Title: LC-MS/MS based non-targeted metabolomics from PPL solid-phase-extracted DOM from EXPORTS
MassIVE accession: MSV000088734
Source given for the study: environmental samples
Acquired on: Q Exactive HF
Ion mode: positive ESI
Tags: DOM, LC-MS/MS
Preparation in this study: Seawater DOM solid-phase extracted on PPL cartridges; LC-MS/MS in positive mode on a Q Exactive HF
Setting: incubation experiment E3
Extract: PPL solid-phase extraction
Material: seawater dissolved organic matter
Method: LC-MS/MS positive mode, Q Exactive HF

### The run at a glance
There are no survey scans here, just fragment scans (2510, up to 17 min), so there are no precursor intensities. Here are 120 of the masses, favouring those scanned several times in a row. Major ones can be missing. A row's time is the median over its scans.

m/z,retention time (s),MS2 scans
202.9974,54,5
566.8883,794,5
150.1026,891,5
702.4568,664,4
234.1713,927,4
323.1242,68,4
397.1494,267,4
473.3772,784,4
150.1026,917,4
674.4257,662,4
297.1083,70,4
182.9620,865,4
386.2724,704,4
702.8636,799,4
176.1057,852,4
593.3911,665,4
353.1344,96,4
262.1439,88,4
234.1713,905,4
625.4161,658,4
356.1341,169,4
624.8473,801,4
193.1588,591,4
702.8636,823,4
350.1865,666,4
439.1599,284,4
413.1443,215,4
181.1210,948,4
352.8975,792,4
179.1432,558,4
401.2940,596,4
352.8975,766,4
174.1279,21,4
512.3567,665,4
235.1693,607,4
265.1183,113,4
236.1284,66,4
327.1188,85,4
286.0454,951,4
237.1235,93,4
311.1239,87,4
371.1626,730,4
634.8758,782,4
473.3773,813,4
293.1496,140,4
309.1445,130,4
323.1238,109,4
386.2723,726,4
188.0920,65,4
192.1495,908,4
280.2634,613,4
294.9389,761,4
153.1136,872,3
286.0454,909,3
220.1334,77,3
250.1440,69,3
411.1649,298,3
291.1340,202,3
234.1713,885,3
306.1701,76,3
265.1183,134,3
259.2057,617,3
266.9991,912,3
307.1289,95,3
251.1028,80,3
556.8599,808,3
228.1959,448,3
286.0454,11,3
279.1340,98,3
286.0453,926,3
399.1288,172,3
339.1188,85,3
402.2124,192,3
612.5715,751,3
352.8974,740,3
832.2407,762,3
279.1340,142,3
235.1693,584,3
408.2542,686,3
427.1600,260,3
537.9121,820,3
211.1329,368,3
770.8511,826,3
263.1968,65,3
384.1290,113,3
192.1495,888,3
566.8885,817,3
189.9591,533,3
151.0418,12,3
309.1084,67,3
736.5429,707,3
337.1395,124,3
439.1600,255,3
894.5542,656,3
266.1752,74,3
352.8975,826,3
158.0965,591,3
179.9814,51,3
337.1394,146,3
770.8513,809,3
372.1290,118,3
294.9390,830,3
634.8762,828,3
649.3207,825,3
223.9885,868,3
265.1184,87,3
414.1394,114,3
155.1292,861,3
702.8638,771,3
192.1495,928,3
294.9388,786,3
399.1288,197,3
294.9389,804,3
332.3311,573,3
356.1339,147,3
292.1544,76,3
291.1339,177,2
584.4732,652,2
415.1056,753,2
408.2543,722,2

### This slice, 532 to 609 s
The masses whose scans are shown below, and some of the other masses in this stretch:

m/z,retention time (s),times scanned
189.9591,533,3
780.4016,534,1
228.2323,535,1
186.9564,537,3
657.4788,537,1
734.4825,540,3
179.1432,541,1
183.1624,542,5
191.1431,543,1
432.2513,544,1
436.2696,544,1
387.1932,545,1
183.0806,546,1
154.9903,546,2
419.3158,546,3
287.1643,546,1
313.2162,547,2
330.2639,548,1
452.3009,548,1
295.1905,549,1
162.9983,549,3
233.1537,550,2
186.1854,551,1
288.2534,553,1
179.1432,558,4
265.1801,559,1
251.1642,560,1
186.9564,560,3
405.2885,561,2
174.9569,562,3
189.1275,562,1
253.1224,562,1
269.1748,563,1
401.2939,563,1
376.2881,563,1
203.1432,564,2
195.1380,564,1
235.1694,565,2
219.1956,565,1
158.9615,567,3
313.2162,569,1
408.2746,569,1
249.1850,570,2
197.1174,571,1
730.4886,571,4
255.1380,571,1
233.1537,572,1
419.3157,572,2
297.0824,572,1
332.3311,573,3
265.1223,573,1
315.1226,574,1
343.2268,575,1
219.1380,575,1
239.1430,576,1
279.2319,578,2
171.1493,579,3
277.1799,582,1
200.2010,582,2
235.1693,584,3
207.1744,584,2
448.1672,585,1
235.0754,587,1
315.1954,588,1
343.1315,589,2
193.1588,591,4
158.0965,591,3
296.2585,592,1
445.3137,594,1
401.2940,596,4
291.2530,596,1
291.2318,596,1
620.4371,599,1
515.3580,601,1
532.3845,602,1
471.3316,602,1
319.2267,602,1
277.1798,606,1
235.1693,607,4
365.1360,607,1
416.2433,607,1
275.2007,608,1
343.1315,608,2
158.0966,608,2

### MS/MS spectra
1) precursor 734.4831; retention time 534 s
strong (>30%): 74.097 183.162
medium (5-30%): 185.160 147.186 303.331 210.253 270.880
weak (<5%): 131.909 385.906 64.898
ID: Formula candidates: C41H68NO10+, score 0.12. Low-mass fragments fit 74.097 C4H12N+.

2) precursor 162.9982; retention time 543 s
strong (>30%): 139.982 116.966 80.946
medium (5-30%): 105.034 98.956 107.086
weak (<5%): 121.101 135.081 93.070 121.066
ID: Likely inorganic or metal-containing ion. This scan alone may not settle the call. Estimated probability 0.78.

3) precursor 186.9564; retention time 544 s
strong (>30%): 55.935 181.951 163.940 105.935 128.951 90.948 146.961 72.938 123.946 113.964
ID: Likely inorganic or metal-containing ion. Estimated probability 0.80.

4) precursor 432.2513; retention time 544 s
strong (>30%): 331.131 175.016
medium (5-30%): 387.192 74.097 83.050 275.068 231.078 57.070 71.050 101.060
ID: Low-mass fragments fit 101.060 C5H9O2+, 83.050 C5H7O+, 74.097 C4H12N+, 71.050 C4H7O+, 57.070 C4H9+.

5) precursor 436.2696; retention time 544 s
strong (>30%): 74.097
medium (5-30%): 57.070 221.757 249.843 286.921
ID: Best ion formula, uncertain: C24H38NO6+. Estimated probability 0.51.
Annotated peaks:
m/z 57.070 C4H9+
m/z 74.097 C4H12N+

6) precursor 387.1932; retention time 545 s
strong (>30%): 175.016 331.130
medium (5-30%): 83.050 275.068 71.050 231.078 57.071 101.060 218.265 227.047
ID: Best ion formula, uncertain: C21H27N2O5+. Estimated probability 0.75.
Annotated peaks:
m/z 57.071 C4H9+
m/z 71.050 C4H7O+
m/z 83.050 C5H7O+
m/z 101.060 C5H9O2+
m/z 227.047 C12H7N2O3+
m/z 231.078 C12H11N2O3+
m/z 275.068 C13H11N2O5+
m/z 331.130 C17H19N2O5+ loss of C4H8

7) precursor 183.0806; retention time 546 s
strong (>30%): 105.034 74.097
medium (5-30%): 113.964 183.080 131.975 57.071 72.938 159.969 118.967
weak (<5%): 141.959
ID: Benzophenone, O=C(c1ccccc1)c1ccccc1; C13H10O, [M+H]+. No standard was run.

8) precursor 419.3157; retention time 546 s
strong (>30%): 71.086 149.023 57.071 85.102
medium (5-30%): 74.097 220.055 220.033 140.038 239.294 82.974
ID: Ion C26H43O4+, likely [M+H]+ of C26H42O4; structure open. Estimated probability 0.95.
Annotated peaks:
m/z 57.071 C4H9+
m/z 71.086 C5H11+
m/z 85.102 C6H13+
m/z 149.023 C8H5O3+

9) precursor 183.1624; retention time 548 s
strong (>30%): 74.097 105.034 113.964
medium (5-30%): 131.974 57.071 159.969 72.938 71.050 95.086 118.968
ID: Low-mass fragments fit 74.097 C4H12N+.

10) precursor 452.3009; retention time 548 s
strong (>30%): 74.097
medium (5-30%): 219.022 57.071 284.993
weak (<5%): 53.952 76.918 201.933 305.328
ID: Best ion formula, uncertain: C25H42NO6+. Estimated probability 0.51.
Annotated peaks:
m/z 57.071 C4H9+
m/z 74.097 C4H12N+

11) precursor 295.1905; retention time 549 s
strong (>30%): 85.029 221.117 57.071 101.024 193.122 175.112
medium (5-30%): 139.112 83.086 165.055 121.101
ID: Ion C17H27O4+, likely [M+H]+ of C17H26O4; structure open. Estimated probability 0.88.
Annotated peaks:
m/z 57.071 C4H9+
m/z 83.086 C6H11+
m/z 85.029 C4H5O2+
m/z 101.024 C4H5O3+
m/z 121.101 C9H13+
m/z 139.112 C9H15O+
m/z 165.055 C9H9O3+
m/z 175.112 C12H15O+
m/z 193.122 C12H17O2+
m/z 221.117 C13H17O3+ loss of C4H10O

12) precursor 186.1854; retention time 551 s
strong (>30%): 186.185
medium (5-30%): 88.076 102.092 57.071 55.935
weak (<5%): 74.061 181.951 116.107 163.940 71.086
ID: Likely undecanamide, CCCCCCCCCCC(N)=O or a close isomer (C11H23NO, [M+H]+). Estimated probability 0.71.
Annotated peaks:
m/z 57.071 C4H9+
m/z 71.086 C5H11+
m/z 74.061 C3H8NO+
m/z 88.076 C4H10NO+ loss of C7H14
m/z 102.092 C5H12NO+ loss of C6H12
m/z 116.107 C6H14NO+ loss of C5H10
m/z 186.185 C11H24NO+ precursor

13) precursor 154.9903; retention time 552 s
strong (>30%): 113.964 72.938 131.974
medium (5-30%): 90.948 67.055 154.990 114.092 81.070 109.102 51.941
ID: Likely inorganic or metal-containing ion. Estimated probability 0.80.

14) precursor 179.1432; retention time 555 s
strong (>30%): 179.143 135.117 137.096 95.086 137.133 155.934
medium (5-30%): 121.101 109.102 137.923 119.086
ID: Ion C12H19O+, likely [M+H]+ of C12H18O; structure open. Estimated probability 0.74.
Annotated peaks:
m/z 95.086 C7H11+ loss of C5H8O
m/z 109.102 C8H13+ loss of C4H6O
m/z 119.086 C9H11+ loss of C3H8O
m/z 121.101 C9H13+ loss of C3H6O
m/z 135.117 C10H15+ loss of C2H4O
m/z 137.096 C9H13O+ loss of C3H6
m/z 137.133 C10H17+ loss of C2H2O
m/z 179.143 C12H19O+ precursor

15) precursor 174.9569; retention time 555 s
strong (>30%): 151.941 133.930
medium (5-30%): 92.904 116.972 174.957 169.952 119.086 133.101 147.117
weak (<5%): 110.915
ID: Likely inorganic or metal-containing ion. Estimated probability 0.80.

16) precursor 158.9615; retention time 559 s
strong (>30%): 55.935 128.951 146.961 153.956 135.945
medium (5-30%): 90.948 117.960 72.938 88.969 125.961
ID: Likely salt cluster ion. Estimated probability 0.80.

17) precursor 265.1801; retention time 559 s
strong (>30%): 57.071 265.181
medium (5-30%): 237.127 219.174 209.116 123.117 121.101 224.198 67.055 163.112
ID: Ion C16H25O3+, likely [M+H]+ of C16H24O3; structure open. Estimated probability 0.88.
Annotated peaks:
m/z 57.071 C4H9+
m/z 67.055 C5H7+
m/z 121.101 C9H13+
m/z 123.117 C9H15+
m/z 163.112 C11H15O+
m/z 265.181 C16H25O3+ precursor
Chance of each structure for C16H24O3 [M+H]+:
2-(3,5-ditert-butyl-4-hydroxyphenyl)acetic acid, CC(C)(C)c1cc(CC(=O)O)cc(C(C)(C)C)c1O 13%
1-(3,5-ditert-butyl-4-hydroxyphenyl)-2-hydroxyethanone, CC(C)(C)c1cc(C(=O)CO)cc(C(C)(C)C)c1O (in silico) 3%
none of these 84%

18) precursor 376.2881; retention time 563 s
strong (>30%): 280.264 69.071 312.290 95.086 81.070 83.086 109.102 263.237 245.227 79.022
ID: Formula candidates: C20H42NO3S+, score 0.66. Top candidate: [M+H]+ of C20H41NO3S. Assuming C20H42NO3S+: assigned product ions: 312.290 C19H38NO2+, 280.264 C18H34NO+, 263.237 C18H31O+, 245.227 C18H29+, 109.102 C8H13+, 95.086 C7H11+, 83.086 C6H11+, 81.070 C6H9+, 79.022 C2H7OS+, 69.071 C5H9+.

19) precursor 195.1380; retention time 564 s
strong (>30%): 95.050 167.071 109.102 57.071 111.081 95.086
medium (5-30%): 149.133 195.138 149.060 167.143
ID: Ion C12H19O2+, likely [M+H]+ of C12H18O2; structure open. Estimated probability 0.83.
Annotated peaks:
m/z 57.071 C4H9+
m/z 95.050 C6H7O+
m/z 95.086 C7H11+
m/z 109.102 C8H13+ loss of C4H6O2
m/z 111.081 C7H11O+ loss of C5H8O
m/z 149.133 C11H17+ loss of CH2O2
m/z 167.143 C11H19O+ loss of CO
m/z 195.138 C12H19O2+ precursor

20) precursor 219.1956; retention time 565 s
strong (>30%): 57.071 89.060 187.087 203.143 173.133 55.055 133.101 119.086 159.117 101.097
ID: Ion formula C12H27O3+; adduct and structure open.

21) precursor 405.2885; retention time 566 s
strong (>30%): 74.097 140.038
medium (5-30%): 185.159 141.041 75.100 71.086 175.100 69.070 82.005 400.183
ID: Low-mass fragments fit 74.097 C4H12N+, 71.086 C5H11+, 69.070 C5H9+.

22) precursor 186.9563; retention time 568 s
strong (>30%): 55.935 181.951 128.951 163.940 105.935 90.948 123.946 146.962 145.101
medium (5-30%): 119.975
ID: Likely inorganic or metal-containing ion. Estimated probability 0.80.

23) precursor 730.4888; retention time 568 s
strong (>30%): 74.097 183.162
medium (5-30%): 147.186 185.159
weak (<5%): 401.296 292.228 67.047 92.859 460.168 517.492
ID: Formula candidates: C42H68NO9+, score 0.43. Low-mass fragments fit 74.097 C4H12N+.

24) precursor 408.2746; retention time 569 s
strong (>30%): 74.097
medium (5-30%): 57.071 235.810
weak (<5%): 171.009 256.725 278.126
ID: Best ion formula, uncertain: C23H38NO5+. This scan alone may not settle the call. Estimated probability 0.81.
Annotated peaks:
m/z 57.071 C4H9+
m/z 74.097 C4H12N+

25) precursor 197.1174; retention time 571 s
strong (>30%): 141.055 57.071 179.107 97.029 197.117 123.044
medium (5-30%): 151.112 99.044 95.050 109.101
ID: Ion C11H17O3+, likely [M+H]+ of C11H16O3; structure open. Estimated probability 0.80.
Annotated peaks:
m/z 57.071 C4H9+
m/z 95.050 C6H7O+
m/z 97.029 C5H5O2+
m/z 99.044 C5H7O2+ loss of C6H10O
m/z 109.101 C8H13+ loss of C3H4O3
m/z 123.044 C7H7O2+ loss of C4H10O
m/z 141.055 C7H9O3+ loss of C4H8
m/z 151.112 C10H15O+ loss of CH2O2
m/z 179.107 C11H15O2+ loss of H2O
m/z 197.117 C11H17O3+ precursor

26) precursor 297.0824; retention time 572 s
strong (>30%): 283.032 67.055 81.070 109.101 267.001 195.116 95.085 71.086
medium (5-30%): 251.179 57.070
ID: Low-mass fragments fit 95.085 C7H11+, 81.070 C6H9+, 71.086 C5H11+, 67.055 C5H7+, 57.070 C4H9+.

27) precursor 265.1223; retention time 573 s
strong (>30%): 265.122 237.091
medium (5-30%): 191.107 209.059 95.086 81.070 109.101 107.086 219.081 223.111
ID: Ion C18H17O2+, likely [M+H]+ of C18H16O2; structure open. Estimated probability 0.80.
Annotated peaks:
m/z 81.070 C6H9+
m/z 95.086 C7H11+
m/z 107.086 C8H11+
m/z 209.059 C14H9O2+ loss of C4H8
m/z 219.081 C16H11O+ loss of C2H6O
m/z 237.091 C16H13O2+ loss of C2H4
m/z 265.122 C18H17O2+ precursor
Chance of each structure for C18H16O2 [M+H]+:
1,2-diethylanthracene-9,10-dione, CCc1ccc2c(c1CC)C(=O)c1ccccc1C2=O 12%
1,3-diethylanthracene-9,10-dione, CCc1cc(CC)c2c(c1)C(=O)c1ccccc1C2=O 4%
2,3-diethylanthracene-9,10-dione, CCc1cc2c(cc1CC)C(=O)c1ccccc1C2=O 4%
none of these 80%

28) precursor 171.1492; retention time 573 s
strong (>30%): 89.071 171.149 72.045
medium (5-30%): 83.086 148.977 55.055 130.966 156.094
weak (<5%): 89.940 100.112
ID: Ion C9H19N2O+, likely [M+H]+ of C9H18N2O; structure open. Estimated probability 0.88.
Annotated peaks:
m/z 55.055 C4H7+
m/z 72.045 C3H6NO+ loss of C6H13N
m/z 83.086 C6H11+ loss of C3H8N2O
m/z 89.071 C3H9N2O+ loss of C6H10
m/z 171.149 C9H19N2O+ precursor
Chance of each structure for C9H18N2O [M+H]+:
3-Cyclohexyl-1,1-dimethylurea, CN(C)C(=O)NC1CCCCC1 14%
none of these 86%

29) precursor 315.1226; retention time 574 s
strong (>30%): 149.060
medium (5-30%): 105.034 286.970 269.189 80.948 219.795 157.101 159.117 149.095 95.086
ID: Tentatively Diethylene glycol dibenzoate, O=C(OCCOCCOC(=O)c1ccccc1)c1ccccc1 or a related isomer (C18H18O5, [M+H]+). Estimated probability 0.64.
Annotated peaks:
m/z 95.086 C7H11+
m/z 105.034 C7H5O+
m/z 149.060 C9H9O2+
m/z 157.101 C12H13+
m/z 159.117 C12H15+
Chance of each structure for C18H18O5 [M+H]+:
Diethylene glycol dibenzoate, O=C(OCCOCCOC(=O)c1ccccc1)c1ccccc1 43%
none of these 57%

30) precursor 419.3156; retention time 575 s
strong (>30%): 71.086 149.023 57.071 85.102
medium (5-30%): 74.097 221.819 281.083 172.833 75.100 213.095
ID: Ion C26H43O4+, likely [M+H]+ of C26H42O4; structure open. Estimated probability 0.95.
Annotated peaks:
m/z 57.071 C4H9+
m/z 71.086 C5H11+
m/z 85.102 C6H13+
m/z 149.023 C8H5O3+

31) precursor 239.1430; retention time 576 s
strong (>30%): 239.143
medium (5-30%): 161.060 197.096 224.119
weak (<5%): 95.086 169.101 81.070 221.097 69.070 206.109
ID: Best ion formula, uncertain: C17H19O+. Estimated probability 0.85.
Annotated peaks:
m/z 69.070 C5H9+
m/z 81.070 C6H9+
m/z 95.086 C7H11+
m/z 169.101 C13H13+ loss of C4H6O
m/z 197.096 C14H13O+ loss of C3H6
m/z 239.143 C17H19O+ precursor

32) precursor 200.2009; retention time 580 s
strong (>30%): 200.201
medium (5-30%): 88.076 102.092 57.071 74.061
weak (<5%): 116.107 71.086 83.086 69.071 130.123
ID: Likely Dodecanamide, CCCCCCCCCCCC(N)=O or a close isomer (C12H25NO, [M+H]+). Estimated probability 0.76.
Annotated peaks:
m/z 57.071 C4H9+
m/z 69.071 C5H9+
m/z 71.086 C5H11+
m/z 74.061 C3H8NO+
m/z 83.086 C6H11+
m/z 88.076 C4H10NO+
m/z 102.092 C5H12NO+ loss of C7H14
m/z 116.107 C6H14NO+ loss of C6H12
m/z 130.123 C7H16NO+ loss of C5H10
m/z 200.201 C12H26NO+ precursor

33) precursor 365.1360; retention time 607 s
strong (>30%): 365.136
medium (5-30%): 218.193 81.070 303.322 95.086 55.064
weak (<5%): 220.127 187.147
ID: Low-mass fragments fit 95.086 C7H11+, 81.070 C6H9+.

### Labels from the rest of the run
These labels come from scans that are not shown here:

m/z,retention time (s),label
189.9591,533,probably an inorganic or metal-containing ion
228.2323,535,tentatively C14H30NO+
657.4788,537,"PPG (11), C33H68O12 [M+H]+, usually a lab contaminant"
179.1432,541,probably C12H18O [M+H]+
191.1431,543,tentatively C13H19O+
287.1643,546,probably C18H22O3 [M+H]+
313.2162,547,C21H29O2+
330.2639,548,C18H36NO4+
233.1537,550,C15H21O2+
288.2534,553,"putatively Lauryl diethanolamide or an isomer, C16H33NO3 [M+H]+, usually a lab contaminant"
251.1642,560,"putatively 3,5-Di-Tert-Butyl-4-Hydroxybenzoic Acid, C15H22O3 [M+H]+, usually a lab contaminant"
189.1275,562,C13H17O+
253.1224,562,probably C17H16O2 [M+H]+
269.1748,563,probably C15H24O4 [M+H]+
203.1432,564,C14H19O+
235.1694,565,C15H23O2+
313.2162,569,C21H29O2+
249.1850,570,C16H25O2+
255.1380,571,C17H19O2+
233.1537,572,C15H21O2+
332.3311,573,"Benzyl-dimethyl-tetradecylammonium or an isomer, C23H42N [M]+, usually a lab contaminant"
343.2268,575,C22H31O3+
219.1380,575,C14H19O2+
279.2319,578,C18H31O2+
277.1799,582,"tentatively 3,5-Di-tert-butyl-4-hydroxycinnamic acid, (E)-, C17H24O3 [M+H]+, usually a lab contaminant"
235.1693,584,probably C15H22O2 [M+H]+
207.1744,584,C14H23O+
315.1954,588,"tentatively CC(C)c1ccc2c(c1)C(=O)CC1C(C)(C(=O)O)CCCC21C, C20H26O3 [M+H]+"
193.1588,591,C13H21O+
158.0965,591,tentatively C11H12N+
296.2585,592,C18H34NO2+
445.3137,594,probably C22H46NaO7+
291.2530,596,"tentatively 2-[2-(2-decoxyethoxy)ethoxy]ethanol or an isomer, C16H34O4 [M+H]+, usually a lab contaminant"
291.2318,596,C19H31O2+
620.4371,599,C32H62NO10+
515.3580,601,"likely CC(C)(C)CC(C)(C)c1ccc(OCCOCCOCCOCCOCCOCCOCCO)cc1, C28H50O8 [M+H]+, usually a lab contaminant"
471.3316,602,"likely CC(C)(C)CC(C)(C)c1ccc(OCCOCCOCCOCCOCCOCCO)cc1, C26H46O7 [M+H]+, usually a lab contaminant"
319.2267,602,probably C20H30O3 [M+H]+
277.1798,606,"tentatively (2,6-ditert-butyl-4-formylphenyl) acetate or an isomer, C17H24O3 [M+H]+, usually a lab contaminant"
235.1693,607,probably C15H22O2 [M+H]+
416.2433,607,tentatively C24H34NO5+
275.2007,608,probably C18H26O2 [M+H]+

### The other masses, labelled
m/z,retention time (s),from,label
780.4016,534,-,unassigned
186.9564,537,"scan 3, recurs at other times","probably an inorganic or metal-containing ion (perhaps background, or a peak's tail)"
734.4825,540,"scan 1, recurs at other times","unassigned (perhaps background, or a peak's tail)"
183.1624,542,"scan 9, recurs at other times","unassigned (perhaps background, or a peak's tail)"
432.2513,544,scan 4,unassigned
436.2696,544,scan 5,tentatively C24H38NO6+
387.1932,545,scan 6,tentatively C21H27N2O5+
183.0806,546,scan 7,"likely Benzophenone, C13H10O [M+H]+, usually a lab contaminant"
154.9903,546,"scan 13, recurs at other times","probably an inorganic or metal-containing ion (perhaps background, or a peak's tail)"
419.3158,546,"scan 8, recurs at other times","probably C26H42O4 [M+H]+ (perhaps background, or a peak's tail)"
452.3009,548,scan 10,tentatively C25H42NO6+
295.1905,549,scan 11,probably C17H26O4 [M+H]+
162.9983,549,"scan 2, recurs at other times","probably an inorganic or metal-containing ion (perhaps background, or a peak's tail)"
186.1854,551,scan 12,"likely undecanamide or an isomer, C11H23NO [M+H]+"
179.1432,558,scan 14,probably C12H18O [M+H]+
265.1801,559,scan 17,probably C16H24O3 [M+H]+
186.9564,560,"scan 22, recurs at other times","probably an inorganic or metal-containing ion (perhaps background, or a peak's tail)"
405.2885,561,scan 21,unassigned
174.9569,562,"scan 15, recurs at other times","probably an inorganic or metal-containing ion (perhaps background, or a peak's tail)"
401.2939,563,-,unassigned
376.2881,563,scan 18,unassigned
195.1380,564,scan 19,probably C12H18O2 [M+H]+
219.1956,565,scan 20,probably C12H27O3+
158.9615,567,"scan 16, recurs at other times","probably a salt cluster ion (perhaps background, or a peak's tail)"
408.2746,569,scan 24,tentatively C23H38NO5+
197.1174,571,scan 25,probably C11H16O3 [M+H]+
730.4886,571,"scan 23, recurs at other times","unassigned (perhaps background, or a peak's tail)"
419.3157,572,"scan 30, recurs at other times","probably C26H42O4 [M+H]+ (perhaps background, or a peak's tail)"
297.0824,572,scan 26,unassigned
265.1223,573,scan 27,probably C18H16O2 [M+H]+
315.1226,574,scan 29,"tentatively Diethylene glycol dibenzoate or an isomer, C18H18O5 [M+H]+, usually a lab contaminant"
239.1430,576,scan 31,tentatively C17H19O+
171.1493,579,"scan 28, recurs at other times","probably C9H18N2O [M+H]+ (perhaps background, or a peak's tail)"
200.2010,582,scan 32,"likely Dodecanamide or an isomer, C12H25NO [M+H]+, usually a lab contaminant"
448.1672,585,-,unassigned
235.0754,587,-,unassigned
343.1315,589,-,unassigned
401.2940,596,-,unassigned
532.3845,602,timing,"probably [M+NH4]+ of the molecule that gives 515.3580 (C28H50O8), usually a lab contaminant"
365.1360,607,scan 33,unassigned
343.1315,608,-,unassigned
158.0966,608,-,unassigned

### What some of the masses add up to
- At 601 s, 2 masses probably come from one molecule, likely CC(C)(C)CC(C)(C)c1ccc(OCCOCCOCCOCCOCCOCCOCCO)cc1 (C28H50O8), usually a lab contaminant: 515.3580 [M+H]+ and 532.3845 [M+NH4]+.